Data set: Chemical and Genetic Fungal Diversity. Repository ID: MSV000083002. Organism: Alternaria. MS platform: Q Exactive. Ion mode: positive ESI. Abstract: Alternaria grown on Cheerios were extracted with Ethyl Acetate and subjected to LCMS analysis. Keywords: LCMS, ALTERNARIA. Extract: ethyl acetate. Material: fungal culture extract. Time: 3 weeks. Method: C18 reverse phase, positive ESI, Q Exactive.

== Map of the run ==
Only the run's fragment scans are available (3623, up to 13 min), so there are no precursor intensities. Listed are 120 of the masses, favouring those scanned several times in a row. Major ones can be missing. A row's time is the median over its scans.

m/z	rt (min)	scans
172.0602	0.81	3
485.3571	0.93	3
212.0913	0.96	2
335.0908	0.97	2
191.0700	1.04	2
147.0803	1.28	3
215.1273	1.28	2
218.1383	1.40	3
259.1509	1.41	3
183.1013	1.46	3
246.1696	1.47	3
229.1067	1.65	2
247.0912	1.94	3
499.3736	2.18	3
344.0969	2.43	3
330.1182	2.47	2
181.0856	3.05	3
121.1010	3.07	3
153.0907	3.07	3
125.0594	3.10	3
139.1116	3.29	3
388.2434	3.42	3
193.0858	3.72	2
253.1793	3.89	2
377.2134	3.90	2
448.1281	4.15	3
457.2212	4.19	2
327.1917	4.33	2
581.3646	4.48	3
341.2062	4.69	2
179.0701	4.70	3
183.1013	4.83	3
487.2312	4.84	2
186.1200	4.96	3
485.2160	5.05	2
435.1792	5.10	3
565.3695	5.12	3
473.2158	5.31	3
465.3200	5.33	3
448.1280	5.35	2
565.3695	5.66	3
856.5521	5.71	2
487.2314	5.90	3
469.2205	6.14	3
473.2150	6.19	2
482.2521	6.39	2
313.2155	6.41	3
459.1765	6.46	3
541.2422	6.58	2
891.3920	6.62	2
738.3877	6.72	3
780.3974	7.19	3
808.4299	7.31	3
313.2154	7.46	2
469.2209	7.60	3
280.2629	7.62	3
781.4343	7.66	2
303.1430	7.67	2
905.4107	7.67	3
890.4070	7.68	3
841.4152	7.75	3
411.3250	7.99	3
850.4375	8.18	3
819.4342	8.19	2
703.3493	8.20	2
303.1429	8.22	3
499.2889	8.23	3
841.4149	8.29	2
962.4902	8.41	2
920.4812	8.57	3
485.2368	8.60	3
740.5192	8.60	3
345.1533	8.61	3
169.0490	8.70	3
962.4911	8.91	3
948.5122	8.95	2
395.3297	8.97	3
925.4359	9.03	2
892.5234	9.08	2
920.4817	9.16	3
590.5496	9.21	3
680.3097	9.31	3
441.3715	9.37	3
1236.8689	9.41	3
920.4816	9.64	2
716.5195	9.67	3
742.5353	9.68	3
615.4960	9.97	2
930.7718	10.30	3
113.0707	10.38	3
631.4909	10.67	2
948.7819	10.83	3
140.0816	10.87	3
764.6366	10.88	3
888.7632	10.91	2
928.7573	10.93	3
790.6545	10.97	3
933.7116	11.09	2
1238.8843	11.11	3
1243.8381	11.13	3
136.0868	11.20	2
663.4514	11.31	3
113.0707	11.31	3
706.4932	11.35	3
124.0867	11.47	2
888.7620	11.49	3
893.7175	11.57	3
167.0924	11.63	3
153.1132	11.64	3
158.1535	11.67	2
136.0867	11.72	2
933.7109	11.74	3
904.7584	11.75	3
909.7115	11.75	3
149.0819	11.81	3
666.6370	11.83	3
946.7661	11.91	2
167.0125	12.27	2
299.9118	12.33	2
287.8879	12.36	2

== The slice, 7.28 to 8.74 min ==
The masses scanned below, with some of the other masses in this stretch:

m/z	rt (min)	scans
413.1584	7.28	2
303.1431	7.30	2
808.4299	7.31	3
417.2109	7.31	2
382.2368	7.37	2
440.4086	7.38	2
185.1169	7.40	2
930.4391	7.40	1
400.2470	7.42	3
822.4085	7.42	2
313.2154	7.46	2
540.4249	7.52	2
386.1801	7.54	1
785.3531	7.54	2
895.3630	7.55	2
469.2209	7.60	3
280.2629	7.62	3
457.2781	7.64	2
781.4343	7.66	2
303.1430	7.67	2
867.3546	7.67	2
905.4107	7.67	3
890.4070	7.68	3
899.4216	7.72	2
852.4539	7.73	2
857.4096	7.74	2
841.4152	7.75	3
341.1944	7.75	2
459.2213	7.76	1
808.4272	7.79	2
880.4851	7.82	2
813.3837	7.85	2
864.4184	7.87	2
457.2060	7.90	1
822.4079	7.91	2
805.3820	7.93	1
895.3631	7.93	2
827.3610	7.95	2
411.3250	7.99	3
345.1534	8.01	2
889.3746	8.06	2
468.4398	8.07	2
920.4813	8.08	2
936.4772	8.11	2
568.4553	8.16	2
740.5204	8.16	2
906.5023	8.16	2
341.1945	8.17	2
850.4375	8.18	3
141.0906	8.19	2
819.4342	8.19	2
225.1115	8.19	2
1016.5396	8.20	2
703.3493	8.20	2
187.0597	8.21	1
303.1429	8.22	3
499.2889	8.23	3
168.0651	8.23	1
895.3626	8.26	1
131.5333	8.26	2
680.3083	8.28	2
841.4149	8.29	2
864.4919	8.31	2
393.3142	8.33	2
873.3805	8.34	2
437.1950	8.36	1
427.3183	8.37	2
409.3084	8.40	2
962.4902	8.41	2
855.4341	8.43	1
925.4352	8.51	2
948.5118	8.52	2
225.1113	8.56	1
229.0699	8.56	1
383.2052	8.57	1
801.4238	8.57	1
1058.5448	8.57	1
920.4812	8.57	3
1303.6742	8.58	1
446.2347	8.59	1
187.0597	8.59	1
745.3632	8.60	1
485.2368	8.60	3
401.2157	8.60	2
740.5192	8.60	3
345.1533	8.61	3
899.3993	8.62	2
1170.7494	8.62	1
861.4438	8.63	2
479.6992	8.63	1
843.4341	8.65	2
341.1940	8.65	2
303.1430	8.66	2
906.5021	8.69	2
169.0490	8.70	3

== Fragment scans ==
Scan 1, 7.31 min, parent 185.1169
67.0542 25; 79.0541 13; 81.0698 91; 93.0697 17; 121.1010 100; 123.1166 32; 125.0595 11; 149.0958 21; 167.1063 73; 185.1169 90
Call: C10H17O3+; most likely C10H16O3 as [M+H]+. No structure assigned.
Peak formulas, by exact mass:
- 185.1169: precursor
- 167.1063: C10H15O2+
- 149.0958: C10H13O+
- 125.0595: C7H9O2+
- 123.1166: C9H15+
- 121.1010: C9H13+
- 93.0697: C7H9+
- 81.0698: C6H9+
- 79.0541: C6H7+
- 67.0542: C5H7+

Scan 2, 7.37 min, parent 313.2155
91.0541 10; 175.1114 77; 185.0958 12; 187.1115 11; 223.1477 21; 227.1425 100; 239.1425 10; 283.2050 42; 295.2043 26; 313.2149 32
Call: Composition C21H29O2+; not identified further.
Peak formulas, by exact mass:
- 313.2149: precursor
- 295.2043: C21H27O+
- 283.2050: C20H27O+
- 239.1425: C17H19O+
- 227.1425: C16H19O+
- 223.1477: C17H19+
- 187.1115: C13H15O+
- 185.0958: C13H13O+
- 175.1114: C12H15O+
- 91.0541: C7H7+

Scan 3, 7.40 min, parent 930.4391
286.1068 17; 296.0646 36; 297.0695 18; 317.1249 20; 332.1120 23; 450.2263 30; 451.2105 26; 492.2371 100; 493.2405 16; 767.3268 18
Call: No annotation.

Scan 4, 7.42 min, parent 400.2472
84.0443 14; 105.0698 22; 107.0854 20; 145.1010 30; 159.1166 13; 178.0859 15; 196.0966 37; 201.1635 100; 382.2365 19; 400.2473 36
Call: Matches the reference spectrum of Altersetin. Formula C24H33NO4, ion [M+H]+, structure CC=CC=CC1C=CC2CC(C)CCC2C1(C)C(O)=C1C(=O)C(C(C)O)N=C1O. Alternative with the same formula: CC=CC=CC1C=CC2CC(C)CCC2C1(C)C(=O)c1c(O)[nH]c(C(C)O)c1O. Belongs to Pyrrolines.
Peak formulas, by exact mass:
- 400.2473: precursor
- 382.2365: C24H32NO3+
- 201.1635: C15H21+
- 196.0966: C10H14NO3+
- 178.0859: C10H12NO2+
- 159.1166: C12H15+
- 145.1010: C11H13+
- 107.0854: C8H11+
- 105.0698: C8H9+
- 84.0443: C4H6NO+

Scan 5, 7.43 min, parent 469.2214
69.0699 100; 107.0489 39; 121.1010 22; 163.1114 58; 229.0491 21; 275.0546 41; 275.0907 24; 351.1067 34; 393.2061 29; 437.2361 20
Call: Composition C27H33O7+; not identified further.
Peak formulas, by exact mass:
- 393.2061: C25H29O4+
- 275.0907: C15H15O5+
- 275.0546: C14H11O6+
- 229.0491: C13H9O4+
- 163.1114: C11H15O+
- 121.1010: C9H13+
- 107.0489: C7H7O+
- 69.0699: C5H9+

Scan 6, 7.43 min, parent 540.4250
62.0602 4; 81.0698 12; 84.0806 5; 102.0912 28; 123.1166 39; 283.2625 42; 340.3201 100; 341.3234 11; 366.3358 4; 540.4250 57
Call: Composition C31H58NO6+; not identified further. Class: Fatty Acyls.
Peak formulas, by exact mass:
- 540.4250: precursor
- 366.3358: C23H44NO2+
- 340.3201: C21H42NO2+
- 283.2625: C18H35O2+
- 123.1166: C9H15+
- 102.0912: C5H12NO+
- 84.0806: C5H10N+
- 81.0698: C6H9+
- 62.0602: C2H8NO+

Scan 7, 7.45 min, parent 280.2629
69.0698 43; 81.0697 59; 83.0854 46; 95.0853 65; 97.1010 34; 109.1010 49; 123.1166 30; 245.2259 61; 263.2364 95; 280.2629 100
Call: Composition C18H34NO+; not identified further. Class: Fatty Acyls.
Peak formulas, by exact mass:
- 280.2629: precursor
- 263.2364: C18H31O+
- 245.2259: C18H29+
- 123.1166: C9H15+
- 109.1010: C8H13+
- 97.1010: C7H13+
- 95.0853: C7H11+
- 83.0854: C6H11+
- 81.0697: C6H9+
- 69.0698: C5H9+

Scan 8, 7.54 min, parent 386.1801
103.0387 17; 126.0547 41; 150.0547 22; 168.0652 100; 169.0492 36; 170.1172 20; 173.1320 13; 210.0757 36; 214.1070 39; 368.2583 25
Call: Composition C18H28NO8+; not identified further.
Peak formulas, by exact mass:
- 214.1070: C10H16NO4+
- 210.0757: C10H12NO4+
- 173.1320: C13H17+
- 170.1172: C9H16NO2+
- 169.0492: C8H9O4+
- 168.0652: C8H10NO3+
- 150.0547: C8H8NO2+
- 126.0547: C6H8NO2+
- 103.0387: C4H7O3+

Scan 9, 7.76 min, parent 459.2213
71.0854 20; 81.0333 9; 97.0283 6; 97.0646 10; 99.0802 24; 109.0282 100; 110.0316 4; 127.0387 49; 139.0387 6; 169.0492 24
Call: Composition C22H35O10+; not identified further.
Peak formulas, by exact mass:
- 169.0492: C8H9O4+
- 139.0387: C7H7O3+
- 127.0387: C6H7O3+
- 109.0282: C6H5O2+
- 99.0802: C6H11O+
- 97.0646: C6H9O+
- 97.0283: C5H5O2+
- 81.0333: C5H5O+
- 71.0854: C5H11+

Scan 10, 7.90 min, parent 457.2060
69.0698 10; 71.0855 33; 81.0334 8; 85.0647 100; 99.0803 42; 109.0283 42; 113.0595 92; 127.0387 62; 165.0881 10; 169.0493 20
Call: Candidate ion formulas, none certain: C22H33O10+, score 0.89. The first would be C22H32O10 as [M+H]+. Under C22H33O10+: peaks explained: 169.0493 C8H9O4+, 127.0387 C6H7O3+, 113.0595 C6H9O2+, 109.0283 C6H5O2+, 99.0803 C6H11O+, 85.0647 C5H9O+, 81.0334 C5H5O+, 71.0855 C5H11+, 69.0698 C5H9+.

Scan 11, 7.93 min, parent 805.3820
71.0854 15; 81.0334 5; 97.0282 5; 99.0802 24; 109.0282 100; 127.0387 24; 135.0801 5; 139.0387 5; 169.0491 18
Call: Composition C38H61O18+; not identified further.
Peak formulas, by exact mass:
- 169.0491: C8H9O4+
- 139.0387: C7H7O3+
- 135.0801: C9H11O+
- 127.0387: C6H7O3+
- 109.0282: C6H5O2+
- 99.0802: C6H11O+
- 97.0282: C5H5O2+
- 81.0334: C5H5O+
- 71.0854: C5H11+

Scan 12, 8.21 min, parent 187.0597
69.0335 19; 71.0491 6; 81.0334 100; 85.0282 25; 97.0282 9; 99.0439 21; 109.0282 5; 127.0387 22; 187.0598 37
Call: Composition C8H11O5+; not identified further.
Peak formulas, by exact mass:
- 187.0598: precursor
- 127.0387: C6H7O3+
- 109.0282: C6H5O2+
- 99.0439: C5H7O2+
- 97.0282: C5H5O2+
- 85.0282: C4H5O2+
- 81.0334: C5H5O+
- 71.0491: C4H7O+
- 69.0335: C4H5O+

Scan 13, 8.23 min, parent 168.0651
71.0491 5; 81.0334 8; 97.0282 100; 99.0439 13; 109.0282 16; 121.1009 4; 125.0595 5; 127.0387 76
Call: Composition C8H10NO3+; not identified further.
Peak formulas, by exact mass:
- 127.0387: C6H7O3+
- 125.0595: C7H9O2+
- 109.0282: C6H5O2+
- 99.0439: C5H7O2+
- 97.0282: C5H5O2+
- 81.0334: C5H5O+
- 71.0491: C4H7O+

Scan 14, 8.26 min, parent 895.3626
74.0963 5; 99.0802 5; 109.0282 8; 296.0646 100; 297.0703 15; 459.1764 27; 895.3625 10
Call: Fragments with one fitting formula: 109.0282 C6H5O2+, 99.0802 C6H11O+.

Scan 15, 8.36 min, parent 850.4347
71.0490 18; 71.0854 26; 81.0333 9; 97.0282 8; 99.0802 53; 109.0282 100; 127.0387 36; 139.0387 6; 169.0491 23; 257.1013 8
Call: Fragments with one fitting formula: 169.0491 C8H9O4+, 139.0387 C7H7O3+, 127.0387 C6H7O3+, 109.0282 C6H5O2+, 99.0802 C6H11O+, 97.0282 C5H5O2+, 81.0333 C5H5O+, 71.0854 C5H11+, 71.0490 C4H7O+.

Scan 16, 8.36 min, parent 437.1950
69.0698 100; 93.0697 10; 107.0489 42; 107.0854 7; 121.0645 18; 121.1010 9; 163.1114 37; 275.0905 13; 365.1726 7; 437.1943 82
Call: Tentative composition C26H29O6+.
Peak formulas, by exact mass:
- 437.1943: precursor
- 275.0905: C15H15O5+
- 163.1114: C11H15O+
- 121.1010: C9H13+
- 121.0645: C8H9O+
- 107.0854: C8H11+
- 107.0489: C7H7O+
- 93.0697: C7H9+
- 69.0698: C5H9+

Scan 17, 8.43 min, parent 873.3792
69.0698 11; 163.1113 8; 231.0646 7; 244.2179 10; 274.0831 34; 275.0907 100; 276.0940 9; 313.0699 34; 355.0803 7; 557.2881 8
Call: Fragments with one fitting formula: 163.1113 C11H15O+, 69.0698 C5H9+.

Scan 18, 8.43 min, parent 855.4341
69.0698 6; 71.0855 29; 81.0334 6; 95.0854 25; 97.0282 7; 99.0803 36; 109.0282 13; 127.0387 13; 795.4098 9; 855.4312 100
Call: Fragments with one fitting formula: 127.0387 C6H7O3+, 109.0282 C6H5O2+, 99.0803 C6H11O+, 97.0282 C5H5O2+, 95.0854 C7H11+, 81.0334 C5H5O+, 71.0855 C5H11+, 69.0698 C5H9+.

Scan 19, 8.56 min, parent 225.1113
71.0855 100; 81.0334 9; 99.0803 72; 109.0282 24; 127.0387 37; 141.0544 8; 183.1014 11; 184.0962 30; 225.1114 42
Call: C12H17O4+; most likely C12H16O4 as [M+H]+. No structure assigned.
Peak formulas, by exact mass:
- 225.1114: precursor
- 183.1014: C10H15O3+
- 141.0544: C7H9O3+
- 127.0387: C6H7O3+
- 109.0282: C6H5O2+
- 99.0803: C6H11O+
- 81.0334: C5H5O+
- 71.0855: C5H11+

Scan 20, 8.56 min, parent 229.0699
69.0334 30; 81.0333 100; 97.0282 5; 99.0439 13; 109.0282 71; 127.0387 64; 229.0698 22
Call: Composition C10H13O6+; not identified further.
Peak formulas, by exact mass:
- 229.0698: precursor
- 127.0387: C6H7O3+
- 109.0282: C6H5O2+
- 99.0439: C5H7O2+
- 97.0282: C5H5O2+
- 81.0333: C5H5O+
- 69.0334: C4H5O+

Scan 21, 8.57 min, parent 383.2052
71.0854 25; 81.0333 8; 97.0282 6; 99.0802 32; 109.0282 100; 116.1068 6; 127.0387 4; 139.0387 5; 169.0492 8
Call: Tentative composition C20H31O7+. Another ion of the same compound would help confirm this.
Peak formulas, by exact mass:
- 169.0492: C8H9O4+
- 139.0387: C7H7O3+
- 127.0387: C6H7O3+
- 109.0282: C6H5O2+
- 99.0802: C6H11O+
- 97.0282: C5H5O2+
- 81.0333: C5H5O+
- 71.0854: C5H11+

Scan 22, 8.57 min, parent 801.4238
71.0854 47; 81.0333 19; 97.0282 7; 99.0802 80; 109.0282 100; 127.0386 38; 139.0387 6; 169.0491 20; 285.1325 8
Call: Tentative composition C40H65O16+.
Peak formulas, by exact mass:
- 285.1325: C14H21O6+
- 169.0491: C8H9O4+
- 139.0387: C7H7O3+
- 127.0386: C6H7O3+
- 109.0282: C6H5O2+
- 99.0802: C6H11O+
- 97.0282: C5H5O2+
- 81.0333: C5H5O+
- 71.0854: C5H11+

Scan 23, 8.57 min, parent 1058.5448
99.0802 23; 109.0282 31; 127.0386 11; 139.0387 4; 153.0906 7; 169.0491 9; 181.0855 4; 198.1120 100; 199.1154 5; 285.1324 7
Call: Fragments with one fitting formula: 127.0386 C6H7O3+, 109.0282 C6H5O2+, 99.0802 C6H11O+.

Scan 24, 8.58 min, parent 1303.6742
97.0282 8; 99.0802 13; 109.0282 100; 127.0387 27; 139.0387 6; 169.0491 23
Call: Fragments with one fitting formula: 169.0491 C8H9O4+, 139.0387 C7H7O3+, 127.0387 C6H7O3+, 109.0282 C6H5O2+, 99.0802 C6H11O+, 97.0282 C5H5O2+.

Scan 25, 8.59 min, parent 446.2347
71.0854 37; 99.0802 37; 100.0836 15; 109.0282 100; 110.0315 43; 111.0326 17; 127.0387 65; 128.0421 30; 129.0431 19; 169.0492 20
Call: Fragments with one fitting formula: 169.0492 C8H9O4+, 127.0387 C6H7O3+, 109.0282 C6H5O2+, 99.0802 C6H11O+, 71.0854 C5H11+.

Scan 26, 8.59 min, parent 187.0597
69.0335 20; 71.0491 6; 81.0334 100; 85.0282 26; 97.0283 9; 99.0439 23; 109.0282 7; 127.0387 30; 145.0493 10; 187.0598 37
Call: Composition C8H11O5+; not identified further.
Peak formulas, by exact mass:
- 187.0598: precursor
- 145.0493: C6H9O4+
- 127.0387: C6H7O3+
- 109.0282: C6H5O2+
- 99.0439: C5H7O2+
- 97.0283: C5H5O2+
- 85.0282: C4H5O2+
- 81.0334: C5H5O+
- 71.0491: C4H7O+
- 69.0335: C4H5O+
Candidates for C8H12O6 [M+H-H2O]+, with the chance of each:
- 24% CC(=O)OC1C(O)C2COC(O2)C1O
- 23% CC(=O)OC1C2OCC(O2)C(O)C1O
- 53% none of these

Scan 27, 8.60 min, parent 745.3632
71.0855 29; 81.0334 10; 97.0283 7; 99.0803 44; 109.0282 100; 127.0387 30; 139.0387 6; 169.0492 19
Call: Fragments with one fitting formula: 169.0492 C8H9O4+, 139.0387 C7H7O3+, 127.0387 C6H7O3+, 109.0282 C6H5O2+, 99.0803 C6H11O+, 97.0283 C5H5O2+, 81.0334 C5H5O+, 71.0855 C5H11+. Candidate ion formulas, none certain: C37H53N4O12+, score 0.09.

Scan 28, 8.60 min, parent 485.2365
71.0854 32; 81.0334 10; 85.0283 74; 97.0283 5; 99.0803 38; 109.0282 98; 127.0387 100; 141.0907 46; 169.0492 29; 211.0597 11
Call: Tentative composition C24H37O10+.
Peak formulas, by exact mass:
- 211.0597: C10H11O5+
- 169.0492: C8H9O4+
- 141.0907: C8H13O2+
- 127.0387: C6H7O3+
- 109.0282: C6H5O2+
- 99.0803: C6H11O+
- 97.0283: C5H5O2+
- 85.0283: C4H5O2+
- 81.0334: C5H5O+
- 71.0854: C5H11+

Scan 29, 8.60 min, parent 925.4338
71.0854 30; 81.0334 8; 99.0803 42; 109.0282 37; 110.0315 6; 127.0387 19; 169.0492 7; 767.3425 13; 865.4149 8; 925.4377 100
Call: Tentative composition C44H70NaO19+.
Peak formulas, by exact mass:
- 925.4377: precursor
- 865.4149: C42H66NaO17+
- 767.3425: C36H56NaO16+
- 169.0492: C8H9O4+
- 127.0387: C6H7O3+
- 109.0282: C6H5O2+
- 99.0803: C6H11O+
- 81.0334: C5H5O+
- 71.0854: C5H11+

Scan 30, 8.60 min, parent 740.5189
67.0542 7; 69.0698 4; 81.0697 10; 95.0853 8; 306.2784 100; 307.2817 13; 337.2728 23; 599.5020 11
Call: Tentatively LNAPE 18:2/N-18:2, CCCCCC=CCC=CCCCCCCCC(=O)NCCOP(=O)(O)OCC(O)COC(=O)CCCCCCCC=CCC=CCCCCC or a related isomer (C41H74NO8P, [M+H]+). Class: Glycerophospholipids.
Peak formulas, by exact mass:
- 599.5020: C39H67O4+
- 337.2728: C21H37O3+
- 306.2784: C20H36NO+
- 95.0853: C7H11+
- 81.0697: C6H9+
- 69.0698: C5H9+
- 67.0542: C5H7+

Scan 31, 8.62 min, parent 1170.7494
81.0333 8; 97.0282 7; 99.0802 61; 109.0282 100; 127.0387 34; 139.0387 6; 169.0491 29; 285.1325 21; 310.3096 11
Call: Tentative composition C62H108NO19+.
Peak formulas, by exact mass:
- 310.3096: C20H40NO+
- 285.1325: C14H21O6+
- 169.0491: C8H9O4+
- 139.0387: C7H7O3+
- 127.0387: C6H7O3+
- 109.0282: C6H5O2+
- 99.0802: C6H11O+
- 97.0282: C5H5O2+
- 81.0333: C5H5O+

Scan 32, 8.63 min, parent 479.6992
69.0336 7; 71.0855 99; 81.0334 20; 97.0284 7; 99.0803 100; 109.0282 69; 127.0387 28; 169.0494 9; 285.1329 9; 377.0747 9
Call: Fragments with one fitting formula: 169.0494 C8H9O4+, 127.0387 C6H7O3+, 109.0282 C6H5O2+, 99.0803 C6H11O+, 97.0284 C5H5O2+, 81.0334 C5H5O+, 71.0855 C5H11+, 69.0336 C4H5O+.

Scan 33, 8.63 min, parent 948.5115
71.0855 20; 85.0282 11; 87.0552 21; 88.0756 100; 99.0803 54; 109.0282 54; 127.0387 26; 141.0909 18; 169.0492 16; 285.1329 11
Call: Fragments with one fitting formula: 169.0492 C8H9O4+, 141.0909 C8H13O2+, 127.0387 C6H7O3+, 109.0282 C6H5O2+, 99.0803 C6H11O+, 88.0756 C4H10NO+, 87.0552 C3H7N2O+, 85.0282 C4H5O2+, 71.0855 C5H11+.

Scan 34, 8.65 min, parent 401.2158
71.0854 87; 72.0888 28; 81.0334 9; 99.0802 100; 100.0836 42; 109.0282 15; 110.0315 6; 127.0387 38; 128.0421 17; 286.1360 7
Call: Tentative composition C20H33O8+.
Peak formulas, by exact mass:
- 127.0387: C6H7O3+
- 109.0282: C6H5O2+
- 99.0802: C6H11O+
- 81.0334: C5H5O+
- 71.0854: C5H11+

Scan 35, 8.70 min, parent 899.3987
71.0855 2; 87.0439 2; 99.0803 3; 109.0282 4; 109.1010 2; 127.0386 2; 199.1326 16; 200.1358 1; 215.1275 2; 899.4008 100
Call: Tentative composition C42H68KO18+. Another ion of the same compound would help confirm this.
Peak formulas, by exact mass:
- 899.4008: precursor
- 215.1275: C11H19O4+
- 199.1326: C11H19O3+
- 127.0386: C6H7O3+
- 109.1010: C8H13+
- 109.0282: C6H5O2+
- 99.0803: C6H11O+
- 87.0439: C4H7O2+
- 71.0855: C5H11+

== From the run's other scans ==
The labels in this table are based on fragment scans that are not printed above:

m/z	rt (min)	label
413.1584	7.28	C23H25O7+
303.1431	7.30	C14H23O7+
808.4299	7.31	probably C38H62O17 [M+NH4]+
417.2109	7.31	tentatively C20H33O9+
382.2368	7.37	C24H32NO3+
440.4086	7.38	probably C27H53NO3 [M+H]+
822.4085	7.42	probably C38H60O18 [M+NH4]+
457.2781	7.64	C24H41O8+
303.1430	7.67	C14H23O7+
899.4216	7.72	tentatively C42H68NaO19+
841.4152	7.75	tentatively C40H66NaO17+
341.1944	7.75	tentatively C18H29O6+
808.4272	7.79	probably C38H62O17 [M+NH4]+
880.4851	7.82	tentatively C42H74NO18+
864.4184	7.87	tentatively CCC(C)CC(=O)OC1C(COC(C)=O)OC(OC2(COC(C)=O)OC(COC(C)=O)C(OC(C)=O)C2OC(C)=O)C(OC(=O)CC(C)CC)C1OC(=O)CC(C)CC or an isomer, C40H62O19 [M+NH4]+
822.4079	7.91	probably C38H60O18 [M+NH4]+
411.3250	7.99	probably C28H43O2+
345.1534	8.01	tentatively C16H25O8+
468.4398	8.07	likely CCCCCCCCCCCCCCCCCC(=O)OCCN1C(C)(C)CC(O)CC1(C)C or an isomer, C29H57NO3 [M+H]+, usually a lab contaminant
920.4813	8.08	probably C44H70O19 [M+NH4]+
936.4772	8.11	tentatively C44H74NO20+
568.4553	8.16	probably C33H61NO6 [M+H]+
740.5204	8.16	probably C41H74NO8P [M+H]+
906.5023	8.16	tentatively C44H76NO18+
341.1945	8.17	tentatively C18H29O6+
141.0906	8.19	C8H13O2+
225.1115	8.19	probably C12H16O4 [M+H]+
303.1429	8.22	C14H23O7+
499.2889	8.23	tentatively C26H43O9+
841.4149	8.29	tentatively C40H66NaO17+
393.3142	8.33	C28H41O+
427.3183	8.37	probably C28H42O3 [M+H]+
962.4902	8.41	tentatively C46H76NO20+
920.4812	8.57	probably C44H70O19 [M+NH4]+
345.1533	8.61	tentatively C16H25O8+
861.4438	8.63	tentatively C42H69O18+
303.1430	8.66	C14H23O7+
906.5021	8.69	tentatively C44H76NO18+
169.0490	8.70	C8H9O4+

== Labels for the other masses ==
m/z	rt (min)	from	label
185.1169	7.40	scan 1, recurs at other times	probably C10H16O3 [M+H]+ (perhaps background, or a peak's tail)
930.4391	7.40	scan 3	no label
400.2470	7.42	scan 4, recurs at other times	putatively Altersetin or an isomer, C24H33NO4 [M+H]+ (perhaps background, or a peak's tail)
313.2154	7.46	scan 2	C21H29O2+
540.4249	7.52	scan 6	C31H58NO6+
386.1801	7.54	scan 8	C18H28NO8+
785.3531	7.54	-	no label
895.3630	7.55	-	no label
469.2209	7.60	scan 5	C27H33O7+
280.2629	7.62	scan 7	C18H34NO+
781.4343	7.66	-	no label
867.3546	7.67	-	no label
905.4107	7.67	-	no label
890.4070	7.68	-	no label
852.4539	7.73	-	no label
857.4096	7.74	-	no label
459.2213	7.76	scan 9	C22H35O10+
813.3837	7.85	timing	probably [M+Na]+ of the molecule that gives 808.4272 (C38H62O17)
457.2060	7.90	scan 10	no label
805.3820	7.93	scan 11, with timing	probably [M+H]+ of the molecule that gives 822.4079 (C38H60O18)
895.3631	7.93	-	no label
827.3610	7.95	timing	probably [M+Na]+ of the molecule that gives 822.4079 (C38H60O18)
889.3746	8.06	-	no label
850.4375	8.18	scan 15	no label
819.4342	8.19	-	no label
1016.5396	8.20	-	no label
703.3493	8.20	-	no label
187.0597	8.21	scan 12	C8H11O5+
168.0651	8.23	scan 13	C8H10NO3+
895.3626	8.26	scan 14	no label
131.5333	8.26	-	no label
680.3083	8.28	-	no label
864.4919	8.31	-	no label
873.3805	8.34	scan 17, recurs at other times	no label (perhaps background, or a peak's tail)
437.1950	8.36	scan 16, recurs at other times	tentatively C26H29O6+ (perhaps background, or a peak's tail)
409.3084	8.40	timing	probably [M+H-H2O]+ of the molecule that gives 427.3183 (C28H42O3)
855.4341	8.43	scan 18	no label
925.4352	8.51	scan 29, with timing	probably [M+Na]+ of the molecule that gives 920.4812 (C44H70O19)
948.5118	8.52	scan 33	no label
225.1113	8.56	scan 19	probably C12H16O4 [M+H]+
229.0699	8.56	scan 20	C10H13O6+
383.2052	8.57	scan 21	tentatively C20H31O7+
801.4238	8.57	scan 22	tentatively C40H65O16+
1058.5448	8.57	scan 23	no label
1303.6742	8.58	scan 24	no label
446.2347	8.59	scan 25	no label
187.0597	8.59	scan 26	C8H11O5+
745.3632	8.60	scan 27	no label
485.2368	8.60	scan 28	tentatively C24H37O10+
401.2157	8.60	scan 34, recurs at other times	tentatively C20H33O8+ (perhaps background, or a peak's tail)
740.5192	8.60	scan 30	tentatively LNAPE 18:2/N-18:2 or an isomer, C41H74NO8P [M+H]+
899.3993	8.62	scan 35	tentatively C42H68KO18+
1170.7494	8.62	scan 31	tentatively C62H108NO19+
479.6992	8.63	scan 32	no label
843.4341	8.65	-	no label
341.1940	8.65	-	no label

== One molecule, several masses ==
- At 7.79 min, 2 masses probably come from one molecule, C38H62O17: 808.4272 [M+NH4]+ and 813.3837 [M+Na]+.
- At 7.91 min, 3 masses probably come from one molecule, C38H60O18: 822.4079 [M+NH4]+, 805.3820 [M+H]+ and 827.3610 [M+Na]+.
- At 8.37 min, 2 masses probably come from one molecule, C28H42O3: 427.3183 [M+H]+ and 409.3084 [M+H-H2O]+.
- At 8.57 min, 2 masses probably come from one molecule, C44H70O19: 920.4812 [M+NH4]+ and 925.4352 [M+Na]+.